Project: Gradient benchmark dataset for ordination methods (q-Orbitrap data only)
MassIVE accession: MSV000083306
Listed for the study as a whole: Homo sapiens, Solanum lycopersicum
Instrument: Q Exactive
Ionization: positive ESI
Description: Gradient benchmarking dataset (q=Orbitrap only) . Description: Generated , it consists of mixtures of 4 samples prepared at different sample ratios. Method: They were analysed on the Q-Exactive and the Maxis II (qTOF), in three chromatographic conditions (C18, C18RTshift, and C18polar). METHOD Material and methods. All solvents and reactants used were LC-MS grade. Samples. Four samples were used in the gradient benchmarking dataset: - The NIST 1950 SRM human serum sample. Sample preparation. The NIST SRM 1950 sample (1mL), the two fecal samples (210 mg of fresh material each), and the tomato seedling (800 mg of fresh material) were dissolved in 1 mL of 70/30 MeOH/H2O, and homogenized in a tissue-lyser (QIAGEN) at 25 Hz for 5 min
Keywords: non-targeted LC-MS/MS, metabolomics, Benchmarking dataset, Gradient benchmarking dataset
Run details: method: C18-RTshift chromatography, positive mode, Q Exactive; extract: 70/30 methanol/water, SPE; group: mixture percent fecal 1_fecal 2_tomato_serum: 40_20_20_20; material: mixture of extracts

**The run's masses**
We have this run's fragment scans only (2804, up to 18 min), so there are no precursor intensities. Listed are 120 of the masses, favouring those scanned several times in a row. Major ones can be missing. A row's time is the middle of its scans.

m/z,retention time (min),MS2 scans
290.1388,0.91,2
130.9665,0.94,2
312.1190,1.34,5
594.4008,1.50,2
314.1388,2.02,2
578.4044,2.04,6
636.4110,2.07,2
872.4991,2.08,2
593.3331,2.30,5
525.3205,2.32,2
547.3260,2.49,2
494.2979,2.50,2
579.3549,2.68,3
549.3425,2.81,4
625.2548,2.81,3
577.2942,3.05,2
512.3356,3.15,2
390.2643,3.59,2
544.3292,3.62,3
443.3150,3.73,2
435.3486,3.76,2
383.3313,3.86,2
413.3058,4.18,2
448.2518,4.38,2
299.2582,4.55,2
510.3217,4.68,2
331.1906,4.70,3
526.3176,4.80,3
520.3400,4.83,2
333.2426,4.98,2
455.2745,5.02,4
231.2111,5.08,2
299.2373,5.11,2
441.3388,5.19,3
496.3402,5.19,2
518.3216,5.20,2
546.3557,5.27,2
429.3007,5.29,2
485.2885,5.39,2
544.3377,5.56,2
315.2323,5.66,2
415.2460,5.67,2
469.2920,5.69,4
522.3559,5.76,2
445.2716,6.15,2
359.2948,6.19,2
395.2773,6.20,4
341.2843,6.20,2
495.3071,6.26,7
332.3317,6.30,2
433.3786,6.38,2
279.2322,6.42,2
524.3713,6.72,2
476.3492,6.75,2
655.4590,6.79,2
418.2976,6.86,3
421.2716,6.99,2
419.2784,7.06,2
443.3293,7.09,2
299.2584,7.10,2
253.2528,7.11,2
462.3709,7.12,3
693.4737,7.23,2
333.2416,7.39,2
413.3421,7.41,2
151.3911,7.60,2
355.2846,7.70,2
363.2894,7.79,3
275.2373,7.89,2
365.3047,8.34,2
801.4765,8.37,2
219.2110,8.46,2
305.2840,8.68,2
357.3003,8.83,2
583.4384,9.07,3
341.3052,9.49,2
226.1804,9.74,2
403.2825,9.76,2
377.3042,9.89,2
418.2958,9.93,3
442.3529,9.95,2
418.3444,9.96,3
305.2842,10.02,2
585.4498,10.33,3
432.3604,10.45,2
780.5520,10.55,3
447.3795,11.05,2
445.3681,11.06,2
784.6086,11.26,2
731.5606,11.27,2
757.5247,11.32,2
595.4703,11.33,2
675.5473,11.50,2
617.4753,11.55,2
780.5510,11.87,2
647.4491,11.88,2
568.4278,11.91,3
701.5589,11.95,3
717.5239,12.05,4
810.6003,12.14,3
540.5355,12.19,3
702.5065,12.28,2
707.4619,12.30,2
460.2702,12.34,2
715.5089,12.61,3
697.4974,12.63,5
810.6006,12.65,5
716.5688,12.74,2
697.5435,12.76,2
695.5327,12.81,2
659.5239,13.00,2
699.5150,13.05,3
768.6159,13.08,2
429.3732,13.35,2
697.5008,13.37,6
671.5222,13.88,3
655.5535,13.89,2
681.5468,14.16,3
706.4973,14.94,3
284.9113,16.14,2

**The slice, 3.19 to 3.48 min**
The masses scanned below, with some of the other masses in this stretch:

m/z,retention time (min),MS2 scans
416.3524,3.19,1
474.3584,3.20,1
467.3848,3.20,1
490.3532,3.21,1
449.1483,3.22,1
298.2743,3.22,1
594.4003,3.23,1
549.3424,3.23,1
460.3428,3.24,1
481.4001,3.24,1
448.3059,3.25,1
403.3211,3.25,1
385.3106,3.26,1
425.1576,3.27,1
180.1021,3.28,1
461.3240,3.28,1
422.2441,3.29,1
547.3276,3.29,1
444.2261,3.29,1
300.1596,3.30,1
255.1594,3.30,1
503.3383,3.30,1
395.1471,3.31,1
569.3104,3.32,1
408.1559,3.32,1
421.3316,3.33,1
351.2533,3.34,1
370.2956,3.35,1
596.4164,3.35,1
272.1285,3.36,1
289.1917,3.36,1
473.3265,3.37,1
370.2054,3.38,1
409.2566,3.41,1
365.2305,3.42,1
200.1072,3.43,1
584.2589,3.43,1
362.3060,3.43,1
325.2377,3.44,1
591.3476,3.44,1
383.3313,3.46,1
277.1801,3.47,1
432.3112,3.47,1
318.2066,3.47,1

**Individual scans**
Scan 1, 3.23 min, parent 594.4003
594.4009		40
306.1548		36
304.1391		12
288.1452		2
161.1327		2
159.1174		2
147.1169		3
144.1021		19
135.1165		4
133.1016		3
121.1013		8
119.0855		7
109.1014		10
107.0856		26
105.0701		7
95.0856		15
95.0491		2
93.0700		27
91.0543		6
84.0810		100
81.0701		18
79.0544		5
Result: Ion formula probably C33H56NO8+. This scan alone may not settle the call. (p = 0.74).
Fragment ions:
m/z 79.0544 C6H7+
m/z 81.0701 C6H9+
m/z 84.0810 C5H10N+
m/z 91.0543 C7H7+
m/z 93.0700 C7H9+
m/z 95.0856 C7H11+
m/z 105.0701 C8H9+
m/z 107.0856 C8H11+
m/z 109.1014 C8H13+
m/z 119.0855 C9H11+
m/z 144.1021 C7H14NO2+
m/z 304.1391 C13H22NO7+
m/z 306.1548 C13H24NO7+
m/z 594.4009 C33H56NO8+ (precursor)

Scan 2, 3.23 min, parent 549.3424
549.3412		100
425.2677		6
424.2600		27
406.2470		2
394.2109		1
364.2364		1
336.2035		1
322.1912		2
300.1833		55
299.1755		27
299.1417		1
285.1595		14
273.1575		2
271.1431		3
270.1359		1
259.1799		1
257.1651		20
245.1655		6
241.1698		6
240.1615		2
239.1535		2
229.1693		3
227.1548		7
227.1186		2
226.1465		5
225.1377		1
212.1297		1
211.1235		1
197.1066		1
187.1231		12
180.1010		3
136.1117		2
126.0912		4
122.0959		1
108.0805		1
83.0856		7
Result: Ion formula probably C32H45N4O4+. (p = 0.58).
Fragment ions:
m/z 83.0856 C6H11+
m/z 126.0912 C7H12NO+
m/z 136.1117 C9H14N+
m/z 187.1231 C12H15N2+
m/z 227.1548 C15H19N2+
m/z 229.1693 C15H21N2+
m/z 241.1698 C16H21N2+
m/z 245.1655 C15H21N2O+
m/z 257.1651 C16H21N2O+
m/z 285.1595 C17H21N2O2+
m/z 299.1755 C18H23N2O2+
m/z 300.1833 C18H24N2O2+•
m/z 424.2600 C25H34N3O3+
m/z 549.3412 C32H45N4O4+ (precursor)

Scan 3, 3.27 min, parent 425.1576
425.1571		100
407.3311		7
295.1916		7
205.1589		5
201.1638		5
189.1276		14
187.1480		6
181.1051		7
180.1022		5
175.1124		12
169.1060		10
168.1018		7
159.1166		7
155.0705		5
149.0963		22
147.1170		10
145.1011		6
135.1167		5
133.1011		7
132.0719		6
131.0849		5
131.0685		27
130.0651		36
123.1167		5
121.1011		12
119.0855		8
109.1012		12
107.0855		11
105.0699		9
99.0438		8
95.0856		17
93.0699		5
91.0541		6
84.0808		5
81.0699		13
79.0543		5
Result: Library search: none. Formula: undetermined. Small ions: 159.1166 C12H15+, 155.0705 C8H11O3+, 149.0963 C10H13O+, 147.1170 C11H15+, 145.1011 C11H13+, 130.0651 C9H8N+, 119.0855 C9H11+, 109.1012 C8H13+, 107.0855 C8H11+, 105.0699 C8H9+, 99.0438 C5H7O2+, 95.0856 C7H11+, 93.0699 C7H9+, 91.0541 C7H7+, 84.0808 C5H10N+, 81.0699 C6H9+, 79.0543 C6H7+. Commonly read as 130.0651 (indole methylene), 91.0541 (benzyl or tropylium), though other structures fit.

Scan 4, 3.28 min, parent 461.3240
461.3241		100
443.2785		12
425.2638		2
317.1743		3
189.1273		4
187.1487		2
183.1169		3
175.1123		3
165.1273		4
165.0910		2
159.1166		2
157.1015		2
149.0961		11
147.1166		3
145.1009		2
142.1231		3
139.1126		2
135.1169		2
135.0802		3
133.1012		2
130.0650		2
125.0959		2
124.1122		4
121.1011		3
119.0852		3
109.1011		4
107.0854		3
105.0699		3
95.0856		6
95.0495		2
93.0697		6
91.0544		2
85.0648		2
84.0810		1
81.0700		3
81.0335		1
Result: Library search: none. Formula: undetermined. Small ions: 165.1273 C11H17O+, 159.1166 C12H15+, 157.1015 C12H13+, 149.0961 C10H13O+, 147.1166 C11H15+, 145.1009 C11H13+, 142.1231 C8H16NO+, 135.0802 C9H11O+, 130.0650 C9H8N+, 125.0959 C8H13O+, 124.1122 C8H14N+, 119.0852 C9H11+, 109.1011 C8H13+, 107.0854 C8H11+, 105.0699 C8H9+, 95.0856 C7H11+, 95.0495 C6H7O+, 93.0697 C7H9+, 91.0544 C7H7+, 85.0648 C5H9O+, 84.0810 C5H10N+, 81.0700 C6H9+, 81.0335 C5H5O+. Commonly read as 130.0650 (indole methylene), though other structures fit.

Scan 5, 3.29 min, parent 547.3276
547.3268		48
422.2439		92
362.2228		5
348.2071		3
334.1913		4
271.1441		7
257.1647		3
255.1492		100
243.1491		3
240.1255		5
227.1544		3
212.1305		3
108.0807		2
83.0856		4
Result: Likely formula C32H42N4O4 ([M+H]+, ion C32H43N4O4+). (p = 0.76). Class: Tetrapyrroles and derivatives.
Fragment ions:
m/z 83.0856 C6H11+
m/z 255.1492 C16H19N2O+
m/z 271.1441 C16H19N2O2+
m/z 334.1913 C21H24N3O+
m/z 362.2228 C23H28N3O+
m/z 422.2439 C25H32N3O3+
m/z 547.3268 C32H43N4O4+ (precursor)

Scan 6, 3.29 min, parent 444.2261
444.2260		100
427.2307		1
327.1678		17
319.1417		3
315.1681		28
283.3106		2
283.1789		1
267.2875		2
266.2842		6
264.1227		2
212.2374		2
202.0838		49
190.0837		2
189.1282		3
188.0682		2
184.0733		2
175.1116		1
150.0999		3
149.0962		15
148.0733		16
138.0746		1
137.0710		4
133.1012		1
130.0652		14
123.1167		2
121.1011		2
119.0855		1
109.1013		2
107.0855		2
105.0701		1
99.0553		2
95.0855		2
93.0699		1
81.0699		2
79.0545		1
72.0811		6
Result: Ion formula probably C25H31N3NaO3+. (p = 0.89).
Fragment ions:
m/z 72.0811 C4H10N+
m/z 81.0699 C6H9+
m/z 95.0855 C7H11+
m/z 130.0652 C9H8N+
m/z 137.0710 C7H9N2O+
m/z 148.0733 C7H11NNaO+
m/z 149.0962 C10H13O+
m/z 188.0682 C9H11NNaO2+
m/z 189.1282 C13H17O+
m/z 202.0838 C10H13NNaO2+
m/z 315.1681 C16H24N2NaO3+
m/z 319.1417 C18H20N2NaO2+
m/z 327.1678 C17H24N2NaO3+
m/z 444.2260 C25H31N3NaO3+ (precursor)

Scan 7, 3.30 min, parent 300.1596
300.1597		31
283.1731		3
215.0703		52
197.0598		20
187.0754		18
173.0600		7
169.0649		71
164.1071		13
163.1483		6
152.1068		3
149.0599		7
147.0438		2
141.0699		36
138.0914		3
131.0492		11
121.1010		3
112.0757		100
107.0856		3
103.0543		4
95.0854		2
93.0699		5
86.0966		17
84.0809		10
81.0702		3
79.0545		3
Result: Tentatively O=C(C=CC=CC=Cc1ccc(O)c(O)c1)N1CCCCC1 (C18H21NO3, [M+H]+). (p = 0.54).
Structure candidates for C18H21NO3 [M+H]+, most likely first:
O=C(C=CC=CC=Cc1ccc(O)c(O)c1)N1CCCCC1 54%
other 46%
Fragment ions:
m/z 84.0809 C5H10N+
m/z 86.0966 C5H12N+
m/z 93.0699 C7H9+
m/z 103.0543 C8H7+
m/z 112.0757 C6H10NO+
m/z 131.0492 C9H7O+
m/z 141.0699 C11H9+
m/z 149.0599 C9H9O2+
m/z 163.1483 C12H19+
m/z 164.1071 C10H14NO+
m/z 169.0649 C12H9O+
m/z 173.0600 C11H9O2+
m/z 187.0754 C12H11O2+
m/z 197.0598 C13H9O2+
m/z 215.0703 C13H11O3+ (loss of C5H11N)
m/z 300.1597 C18H22NO3+ (precursor)

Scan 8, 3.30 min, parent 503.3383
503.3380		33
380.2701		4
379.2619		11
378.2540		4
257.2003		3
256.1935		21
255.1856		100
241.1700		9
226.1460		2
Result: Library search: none. Candidate ion formulas, none certain: C31H43N4O2+ 0.26.

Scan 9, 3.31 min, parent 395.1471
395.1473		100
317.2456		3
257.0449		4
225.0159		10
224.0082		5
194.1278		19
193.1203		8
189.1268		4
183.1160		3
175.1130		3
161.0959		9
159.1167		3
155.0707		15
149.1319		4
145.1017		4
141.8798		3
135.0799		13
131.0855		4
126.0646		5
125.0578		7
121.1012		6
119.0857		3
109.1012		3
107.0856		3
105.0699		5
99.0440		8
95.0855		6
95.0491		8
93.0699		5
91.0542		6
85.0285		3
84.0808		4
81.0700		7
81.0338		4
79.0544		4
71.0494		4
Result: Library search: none. Formula: undetermined. Small ions: 159.1167 C12H15+, 155.0707 C8H11O3+, 145.1017 C11H13+, 131.0855 C10H11+, 119.0857 C9H11+, 109.1012 C8H13+, 107.0856 C8H11+, 105.0699 C8H9+, 99.0440 C5H7O2+, 95.0855 C7H11+, 95.0491 C6H7O+, 93.0699 C7H9+, 91.0542 C7H7+, 85.0285 C4H5O2+, 84.0808 C5H10N+, 81.0700 C6H9+, 81.0338 C5H5O+, 79.0544 C6H7+, 71.0494 C4H7O+. Commonly read as 91.0542 (benzyl or tropylium), 84.0808 (lysine or pipecolate immonium), though other structures fit.

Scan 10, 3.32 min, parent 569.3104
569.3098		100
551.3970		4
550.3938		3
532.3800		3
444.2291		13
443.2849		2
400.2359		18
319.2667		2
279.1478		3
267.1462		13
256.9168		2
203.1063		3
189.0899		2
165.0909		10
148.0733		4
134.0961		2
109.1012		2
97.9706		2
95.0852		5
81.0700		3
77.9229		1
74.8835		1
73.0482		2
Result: Elutes with scan 5, and the two masses fit one molecule, C32H42N4O4, as [M+H]+ there and [M+Na]+ here. So this ion is probably C32H42N4NaO4+.
Fragment ions:
m/z 81.0700 C6H9+
m/z 95.0852 C7H11+
m/z 109.1012 C8H13+
m/z 134.0961 C9H12N+
m/z 148.0733 C7H11NNaO+
m/z 165.0909 C10H13O2+
m/z 189.0899 C10H11N3O+•
m/z 203.1063 C13H15O2+
m/z 279.1478 C16H20N2NaO+
m/z 400.2359 C24H31N3NaO+
m/z 569.3098 C32H42N4NaO4+ (precursor)

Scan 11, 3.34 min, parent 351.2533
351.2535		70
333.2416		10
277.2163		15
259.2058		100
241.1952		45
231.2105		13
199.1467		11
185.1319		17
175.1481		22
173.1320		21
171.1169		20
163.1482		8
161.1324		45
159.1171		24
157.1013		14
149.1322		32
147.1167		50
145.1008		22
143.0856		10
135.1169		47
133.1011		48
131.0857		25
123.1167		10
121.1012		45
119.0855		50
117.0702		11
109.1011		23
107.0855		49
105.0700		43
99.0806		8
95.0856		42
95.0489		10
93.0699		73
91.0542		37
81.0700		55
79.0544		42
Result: Likely formula C21H34O4 ([M+H]+, ion C21H35O4+). (p = 0.92).
Fragment ions:
m/z 79.0544 C6H7+
m/z 81.0700 C6H9+
m/z 91.0542 C7H7+
m/z 93.0699 C7H9+
m/z 95.0489 C6H7O+
m/z 95.0856 C7H11+
m/z 99.0806 C6H11O+
m/z 105.0700 C8H9+
m/z 107.0855 C8H11+
m/z 109.1011 C8H13+
m/z 117.0702 C9H9+
m/z 119.0855 C9H11+
m/z 131.0857 C10H11+
m/z 143.0856 C11H11+
m/z 145.1008 C11H13+
m/z 147.1167 C11H15+
m/z 149.1322 C11H17+
m/z 157.1013 C12H13+
m/z 159.1171 C12H15+
m/z 161.1324 C12H17+
m/z 163.1482 C12H19+
m/z 171.1169 C13H15+
m/z 173.1320 C13H17+
m/z 175.1481 C13H19+
m/z 185.1319 C14H17+
m/z 231.2105 C17H27+
m/z 241.1952 C18H25+
m/z 259.2058 C18H27O+ (loss of C3H8O3)
m/z 277.2163 C18H29O2+ (loss of C3H6O2)
m/z 333.2416 C21H33O3+ (loss of H2O)
m/z 351.2535 C21H35O4+ (precursor)

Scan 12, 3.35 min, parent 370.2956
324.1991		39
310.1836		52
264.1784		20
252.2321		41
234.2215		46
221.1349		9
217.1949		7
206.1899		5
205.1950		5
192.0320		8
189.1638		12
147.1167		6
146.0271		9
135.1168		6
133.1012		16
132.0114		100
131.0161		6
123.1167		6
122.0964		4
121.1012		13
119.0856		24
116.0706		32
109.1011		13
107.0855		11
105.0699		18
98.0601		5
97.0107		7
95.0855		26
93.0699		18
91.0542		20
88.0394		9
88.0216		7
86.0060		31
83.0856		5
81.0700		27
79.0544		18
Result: Ion formula C21H40NO4+; adduct and structure open. This scan alone may not settle the call. (p = 0.97).
Fragment ions:
m/z 79.0544 C6H7+
m/z 81.0700 C6H9+
m/z 83.0856 C6H11+
m/z 88.0394 C3H6NO2+
m/z 91.0542 C7H7+
m/z 93.0699 C7H9+
m/z 95.0855 C7H11+
m/z 98.0601 C5H8NO+
m/z 105.0699 C8H9+
m/z 107.0855 C8H11+
m/z 109.1011 C8H13+
m/z 116.0706 C5H10NO2+
m/z 119.0856 C9H11+
m/z 122.0964 C8H12N+
m/z 147.1167 C11H15+
m/z 189.1638 C14H21+
m/z 205.1950 C15H25+
m/z 206.1899 C14H24N+
m/z 234.2215 C16H28N+
m/z 252.2321 C16H30NO+

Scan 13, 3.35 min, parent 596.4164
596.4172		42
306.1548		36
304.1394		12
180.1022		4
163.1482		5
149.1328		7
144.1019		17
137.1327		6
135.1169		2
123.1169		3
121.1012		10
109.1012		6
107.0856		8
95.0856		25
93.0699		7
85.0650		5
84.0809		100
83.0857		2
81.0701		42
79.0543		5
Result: Ion formula probably C33H58NO8+. Another ion of the same compound would help confirm this. (p = 0.73).
Fragment ions:
m/z 79.0543 C6H7+
m/z 81.0701 C6H9+
m/z 84.0809 C5H10N+
m/z 85.0650 C5H9O+
m/z 93.0699 C7H9+
m/z 95.0856 C7H11+
m/z 107.0856 C8H11+
m/z 109.1012 C8H13+
m/z 137.1327 C10H17+
m/z 144.1019 C7H14NO2+
m/z 149.1328 C11H17+
m/z 163.1482 C12H19+
m/z 180.1022 C10H14NO2+
m/z 304.1394 C13H22NO7+
m/z 306.1548 C13H24NO7+
m/z 596.4172 C33H58NO8+ (precursor)

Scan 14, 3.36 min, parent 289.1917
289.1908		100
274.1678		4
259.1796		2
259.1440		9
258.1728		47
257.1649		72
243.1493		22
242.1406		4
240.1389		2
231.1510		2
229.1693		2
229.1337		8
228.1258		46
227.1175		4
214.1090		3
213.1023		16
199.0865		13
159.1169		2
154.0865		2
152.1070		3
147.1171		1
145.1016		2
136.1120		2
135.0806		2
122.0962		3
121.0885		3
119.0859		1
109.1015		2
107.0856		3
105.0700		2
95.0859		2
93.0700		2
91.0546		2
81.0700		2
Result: Ion formula probably C17H25N2O2+. (p = 0.79).
Fragment ions:
m/z 122.0962 C8H12N+
m/z 227.1175 C14H15N2O+
m/z 228.1258 C14H16N2O+•
m/z 229.1337 C14H17N2O+ (loss of C3H8O)
m/z 243.1493 C15H19N2O+ (loss of C2H6O)
m/z 257.1649 C16H21N2O+ (loss of CH4O)
m/z 258.1728 C16H22N2O+•
m/z 259.1440 C15H19N2O2+ (loss of C2H6)
m/z 289.1908 C17H25N2O2+ (precursor)

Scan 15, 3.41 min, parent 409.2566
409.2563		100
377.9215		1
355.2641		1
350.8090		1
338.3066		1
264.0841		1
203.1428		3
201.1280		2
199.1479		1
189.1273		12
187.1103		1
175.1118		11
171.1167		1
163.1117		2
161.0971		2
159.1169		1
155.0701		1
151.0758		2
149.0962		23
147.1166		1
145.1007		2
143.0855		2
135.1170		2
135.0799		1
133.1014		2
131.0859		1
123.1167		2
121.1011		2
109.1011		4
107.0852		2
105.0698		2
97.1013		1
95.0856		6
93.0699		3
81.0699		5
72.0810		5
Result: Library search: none. Formula: undetermined. Small ions: 171.1167 C13H15+, 163.1117 C11H15O+, 151.0758 C9H11O2+, 149.0962 C10H13O+, 147.1166 C11H15+, 143.0855 C11H11+, 109.1011 C8H13+, 107.0852 C8H11+, 105.0698 C8H9+, 95.0856 C7H11+, 93.0699 C7H9+, 81.0699 C6H9+, 72.0810 C4H10N+.

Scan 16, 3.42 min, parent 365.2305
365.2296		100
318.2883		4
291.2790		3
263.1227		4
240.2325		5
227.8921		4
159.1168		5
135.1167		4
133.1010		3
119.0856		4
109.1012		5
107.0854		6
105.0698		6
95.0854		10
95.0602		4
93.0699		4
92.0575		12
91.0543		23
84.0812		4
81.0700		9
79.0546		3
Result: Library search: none. Formula: undetermined. Small ions: 159.1168 C12H15+, 119.0856 C9H11+, 109.1012 C8H13+, 107.0854 C8H11+, 105.0698 C8H9+, 95.0854 C7H11+, 95.0602 C5H7N2+, 93.0699 C7H9+, 91.0543 C7H7+, 84.0812 C5H10N+, 81.0700 C6H9+, 79.0546 C6H7+. Commonly read as 91.0543 (benzyl or tropylium), 84.0812 (lysine or pipecolate immonium), though other structures fit.

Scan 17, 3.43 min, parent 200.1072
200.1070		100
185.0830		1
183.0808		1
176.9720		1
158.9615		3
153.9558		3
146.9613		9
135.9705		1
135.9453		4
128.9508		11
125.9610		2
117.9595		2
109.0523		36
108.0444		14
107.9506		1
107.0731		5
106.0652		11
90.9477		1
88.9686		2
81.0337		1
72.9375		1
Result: Likely formula C13H13NO ([M+H]+, ion C13H14NO+). (p = 0.98). Class: Benzene and substituted derivatives.
Structure candidates for C13H13NO [M+H]+, most likely first:
p-(p-Toluidino)phenol, Cc1ccc(Nc2ccc(O)cc2)cc1 16%
4-(2-methylanilino)phenol, Cc1ccccc1Nc1ccc(O)cc1 3%
other 81%
Fragment ions:
m/z 106.0652 C7H8N+ (loss of C6H6O)
m/z 107.0731 C7H9N+•
m/z 108.0444 C6H6NO+ (loss of C7H8)
m/z 109.0523 C6H7NO+•
m/z 200.1070 C13H14NO+ (precursor)

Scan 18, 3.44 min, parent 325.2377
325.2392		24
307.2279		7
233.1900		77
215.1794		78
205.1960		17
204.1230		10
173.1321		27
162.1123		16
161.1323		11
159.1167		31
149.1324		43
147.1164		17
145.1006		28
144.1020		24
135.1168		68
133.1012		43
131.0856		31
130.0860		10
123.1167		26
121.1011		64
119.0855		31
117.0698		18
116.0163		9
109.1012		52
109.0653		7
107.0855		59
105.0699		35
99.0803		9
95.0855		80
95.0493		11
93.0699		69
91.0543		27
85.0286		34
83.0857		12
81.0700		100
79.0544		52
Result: Probably MG 16:3, C19H32O4, as [M+H]+. (p = 0.86).
Fragment ions:
m/z 79.0544 C6H7+
m/z 81.0700 C6H9+
m/z 83.0857 C6H11+
m/z 85.0286 C4H5O2+
m/z 91.0543 C7H7+
m/z 93.0699 C7H9+
m/z 95.0493 C6H7O+
m/z 95.0855 C7H11+
m/z 99.0803 C6H11O+
m/z 105.0699 C8H9+
m/z 107.0855 C8H11+
m/z 109.0653 C7H9O+
m/z 109.1012 C8H13+
m/z 117.0698 C9H9+
m/z 119.0855 C9H11+
m/z 131.0856 C10H11+
m/z 145.1006 C11H13+
m/z 147.1164 C11H15+
m/z 149.1324 C11H17+
m/z 159.1167 C12H15+
m/z 161.1323 C12H17+
m/z 173.1321 C13H17+
m/z 205.1960 C15H25+
m/z 215.1794 C16H23+
m/z 233.1900 C16H25O+ (loss of C3H8O3)
m/z 307.2279 C19H31O3+ (loss of H2O)
m/z 325.2392 C19H33O4+ (precursor)

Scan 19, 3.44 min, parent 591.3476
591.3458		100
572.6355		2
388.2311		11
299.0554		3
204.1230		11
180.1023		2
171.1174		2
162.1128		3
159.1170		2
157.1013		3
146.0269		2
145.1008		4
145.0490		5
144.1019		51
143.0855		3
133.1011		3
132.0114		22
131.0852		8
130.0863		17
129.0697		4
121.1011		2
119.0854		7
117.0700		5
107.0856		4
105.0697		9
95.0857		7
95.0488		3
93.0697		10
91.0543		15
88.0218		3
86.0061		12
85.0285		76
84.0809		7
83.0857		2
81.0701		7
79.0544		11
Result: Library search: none. Candidate ion formulas, none certain: C32H51N2O6S+ 0.18. Small ions: 145.1008 C11H13+, 144.1019 C7H14NO2+, 131.0852 C10H11+, 130.0863 C6H12NO2+, 129.0697 C10H9+, 119.0854 C9H11+, 117.0700 C9H9+, 107.0856 C8H11+, 105.0697 C8H9+, 95.0857 C7H11+, 93.0697 C7H9+, 91.0543 C7H7+, 85.0285 C4H5O2+, 84.0809 C5H10N+, 81.0701 C6H9+, 79.0544 C6H7+. Commonly read as 91.0543 (benzyl or tropylium), though other structures fit.

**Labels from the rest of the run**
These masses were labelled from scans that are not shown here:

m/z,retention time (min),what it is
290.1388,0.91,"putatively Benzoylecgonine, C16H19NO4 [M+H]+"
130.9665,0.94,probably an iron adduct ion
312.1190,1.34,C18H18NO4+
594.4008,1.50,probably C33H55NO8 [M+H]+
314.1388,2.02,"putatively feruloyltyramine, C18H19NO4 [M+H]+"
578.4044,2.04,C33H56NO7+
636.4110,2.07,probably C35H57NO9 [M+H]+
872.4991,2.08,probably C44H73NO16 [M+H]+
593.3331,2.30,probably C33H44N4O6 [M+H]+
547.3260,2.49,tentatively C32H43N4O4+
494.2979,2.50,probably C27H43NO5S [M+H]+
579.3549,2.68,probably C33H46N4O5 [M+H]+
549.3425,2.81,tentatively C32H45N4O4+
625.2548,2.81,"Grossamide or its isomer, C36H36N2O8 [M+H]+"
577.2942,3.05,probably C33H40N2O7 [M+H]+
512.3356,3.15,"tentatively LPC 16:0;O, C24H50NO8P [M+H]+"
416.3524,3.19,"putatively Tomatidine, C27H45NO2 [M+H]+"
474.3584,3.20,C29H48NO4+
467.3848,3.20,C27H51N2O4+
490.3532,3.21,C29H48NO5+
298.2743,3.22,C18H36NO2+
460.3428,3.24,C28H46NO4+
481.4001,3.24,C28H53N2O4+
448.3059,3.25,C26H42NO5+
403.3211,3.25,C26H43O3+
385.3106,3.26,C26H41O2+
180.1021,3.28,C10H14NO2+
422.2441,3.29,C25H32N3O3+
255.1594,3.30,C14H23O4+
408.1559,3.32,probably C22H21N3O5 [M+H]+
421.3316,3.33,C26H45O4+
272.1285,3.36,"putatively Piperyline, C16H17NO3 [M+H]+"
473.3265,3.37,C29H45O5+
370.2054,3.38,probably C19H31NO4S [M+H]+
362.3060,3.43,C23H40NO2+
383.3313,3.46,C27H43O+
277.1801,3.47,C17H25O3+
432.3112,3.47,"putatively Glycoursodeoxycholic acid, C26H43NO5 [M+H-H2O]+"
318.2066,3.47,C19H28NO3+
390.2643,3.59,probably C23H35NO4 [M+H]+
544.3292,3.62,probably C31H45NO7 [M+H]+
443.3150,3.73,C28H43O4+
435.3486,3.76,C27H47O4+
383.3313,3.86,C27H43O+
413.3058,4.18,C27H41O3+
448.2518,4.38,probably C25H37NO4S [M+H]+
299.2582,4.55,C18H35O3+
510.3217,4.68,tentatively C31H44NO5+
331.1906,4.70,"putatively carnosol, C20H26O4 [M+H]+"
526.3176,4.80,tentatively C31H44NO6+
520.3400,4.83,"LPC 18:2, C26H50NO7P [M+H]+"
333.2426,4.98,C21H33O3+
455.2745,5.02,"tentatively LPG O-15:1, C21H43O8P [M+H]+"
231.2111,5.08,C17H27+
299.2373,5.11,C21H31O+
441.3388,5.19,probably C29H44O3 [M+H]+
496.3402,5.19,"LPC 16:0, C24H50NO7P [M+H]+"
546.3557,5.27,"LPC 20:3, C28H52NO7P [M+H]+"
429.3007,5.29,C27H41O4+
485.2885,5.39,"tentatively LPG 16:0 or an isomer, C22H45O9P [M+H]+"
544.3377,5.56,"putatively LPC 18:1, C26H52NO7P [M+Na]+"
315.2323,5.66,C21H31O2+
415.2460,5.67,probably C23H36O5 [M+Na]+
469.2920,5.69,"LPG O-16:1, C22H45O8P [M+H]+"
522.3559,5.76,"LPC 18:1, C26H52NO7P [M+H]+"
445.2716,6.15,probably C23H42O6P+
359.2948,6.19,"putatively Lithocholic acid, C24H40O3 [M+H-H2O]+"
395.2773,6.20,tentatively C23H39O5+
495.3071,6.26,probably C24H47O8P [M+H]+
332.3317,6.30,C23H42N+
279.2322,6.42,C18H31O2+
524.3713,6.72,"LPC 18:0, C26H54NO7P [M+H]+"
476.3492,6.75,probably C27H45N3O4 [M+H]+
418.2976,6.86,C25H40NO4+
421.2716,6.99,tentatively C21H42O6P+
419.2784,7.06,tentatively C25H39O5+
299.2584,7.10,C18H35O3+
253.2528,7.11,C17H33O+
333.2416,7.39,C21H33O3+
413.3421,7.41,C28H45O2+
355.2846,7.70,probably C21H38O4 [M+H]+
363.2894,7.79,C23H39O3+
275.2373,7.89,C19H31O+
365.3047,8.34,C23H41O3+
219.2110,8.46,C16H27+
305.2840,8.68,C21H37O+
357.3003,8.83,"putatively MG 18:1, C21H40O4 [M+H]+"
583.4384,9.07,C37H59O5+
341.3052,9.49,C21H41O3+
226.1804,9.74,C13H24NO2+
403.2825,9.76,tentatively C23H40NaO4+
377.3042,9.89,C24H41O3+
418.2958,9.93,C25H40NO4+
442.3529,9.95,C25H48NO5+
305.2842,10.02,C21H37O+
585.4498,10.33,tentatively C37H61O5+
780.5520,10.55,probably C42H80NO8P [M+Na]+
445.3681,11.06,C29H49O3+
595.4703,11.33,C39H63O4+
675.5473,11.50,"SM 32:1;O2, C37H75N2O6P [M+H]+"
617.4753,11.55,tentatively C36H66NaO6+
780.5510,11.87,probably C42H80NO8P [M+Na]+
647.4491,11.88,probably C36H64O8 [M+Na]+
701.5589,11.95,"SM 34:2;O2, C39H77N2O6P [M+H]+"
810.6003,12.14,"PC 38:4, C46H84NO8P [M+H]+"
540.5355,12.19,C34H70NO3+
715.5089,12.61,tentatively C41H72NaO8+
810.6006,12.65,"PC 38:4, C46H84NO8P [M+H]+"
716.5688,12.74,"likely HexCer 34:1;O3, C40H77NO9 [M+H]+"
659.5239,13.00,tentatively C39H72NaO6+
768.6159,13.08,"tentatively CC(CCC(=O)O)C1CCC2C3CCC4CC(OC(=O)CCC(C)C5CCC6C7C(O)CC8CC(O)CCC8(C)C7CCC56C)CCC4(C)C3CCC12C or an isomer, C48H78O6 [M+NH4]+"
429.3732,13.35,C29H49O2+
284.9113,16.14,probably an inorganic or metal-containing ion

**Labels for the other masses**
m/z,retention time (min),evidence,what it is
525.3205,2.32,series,"likely an ethoxylated polymer, one of a series with steps of C2H4O"
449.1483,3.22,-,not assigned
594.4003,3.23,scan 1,tentatively C33H56NO8+
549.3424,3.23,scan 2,tentatively C32H45N4O4+
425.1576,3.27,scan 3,not assigned
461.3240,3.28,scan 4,not assigned
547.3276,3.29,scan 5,probably C32H42N4O4 [M+H]+
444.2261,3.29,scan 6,tentatively C25H31N3NaO3+
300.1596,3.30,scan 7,"tentatively O=C(C=CC=CC=Cc1ccc(O)c(O)c1)N1CCCCC1, C18H21NO3 [M+H]+"
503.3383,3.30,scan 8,not assigned
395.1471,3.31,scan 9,not assigned
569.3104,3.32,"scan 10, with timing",probably [M+Na]+ of the molecule that gives 547.3276 (C32H42N4O4)
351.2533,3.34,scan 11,probably C21H34O4 [M+H]+
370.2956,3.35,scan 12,probably C21H40NO4+
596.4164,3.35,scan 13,tentatively C33H58NO8+
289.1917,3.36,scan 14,tentatively C17H25N2O2+
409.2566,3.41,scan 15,not assigned
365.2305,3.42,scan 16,not assigned
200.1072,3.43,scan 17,probably C13H13NO [M+H]+
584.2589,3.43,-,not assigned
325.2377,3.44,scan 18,"likely MG 16:3, C19H32O4 [M+H]+"
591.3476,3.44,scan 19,not assigned
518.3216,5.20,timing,probably [M+Na]+ of the molecule that gives 496.3402 (LPC 16:0)
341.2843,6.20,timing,probably [M+H-2H2O]+ of the molecule that gives 359.2948 (putatively Lithocholic acid)
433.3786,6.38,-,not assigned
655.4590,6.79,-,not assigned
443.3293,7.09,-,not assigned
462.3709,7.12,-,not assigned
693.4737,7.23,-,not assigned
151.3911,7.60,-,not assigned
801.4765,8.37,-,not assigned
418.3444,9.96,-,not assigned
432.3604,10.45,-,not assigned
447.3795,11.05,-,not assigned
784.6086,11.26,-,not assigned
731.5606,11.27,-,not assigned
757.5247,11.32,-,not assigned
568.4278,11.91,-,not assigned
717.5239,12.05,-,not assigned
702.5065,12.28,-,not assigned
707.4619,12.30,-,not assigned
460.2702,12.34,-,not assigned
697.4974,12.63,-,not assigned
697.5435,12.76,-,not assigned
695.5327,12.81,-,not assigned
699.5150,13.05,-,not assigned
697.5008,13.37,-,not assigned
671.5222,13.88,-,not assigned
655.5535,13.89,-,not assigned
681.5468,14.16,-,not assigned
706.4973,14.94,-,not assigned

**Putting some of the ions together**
- At 3.29 min, 2 masses probably come from one molecule, C32H42N4O4: 547.3276 [M+H]+ and 569.3104 [M+Na]+.
- At 5.19 min, 2 masses probably come from one molecule, LPC 16:0 (C24H50NO7P): 496.3402 [M+H]+ and 518.3216 [M+Na]+.
- At 6.19 min, 2 masses probably come from one molecule, putatively Lithocholic acid (C24H40O3): 359.2948 [M+H-H2O]+ and 341.2843 [M+H-2H2O]+.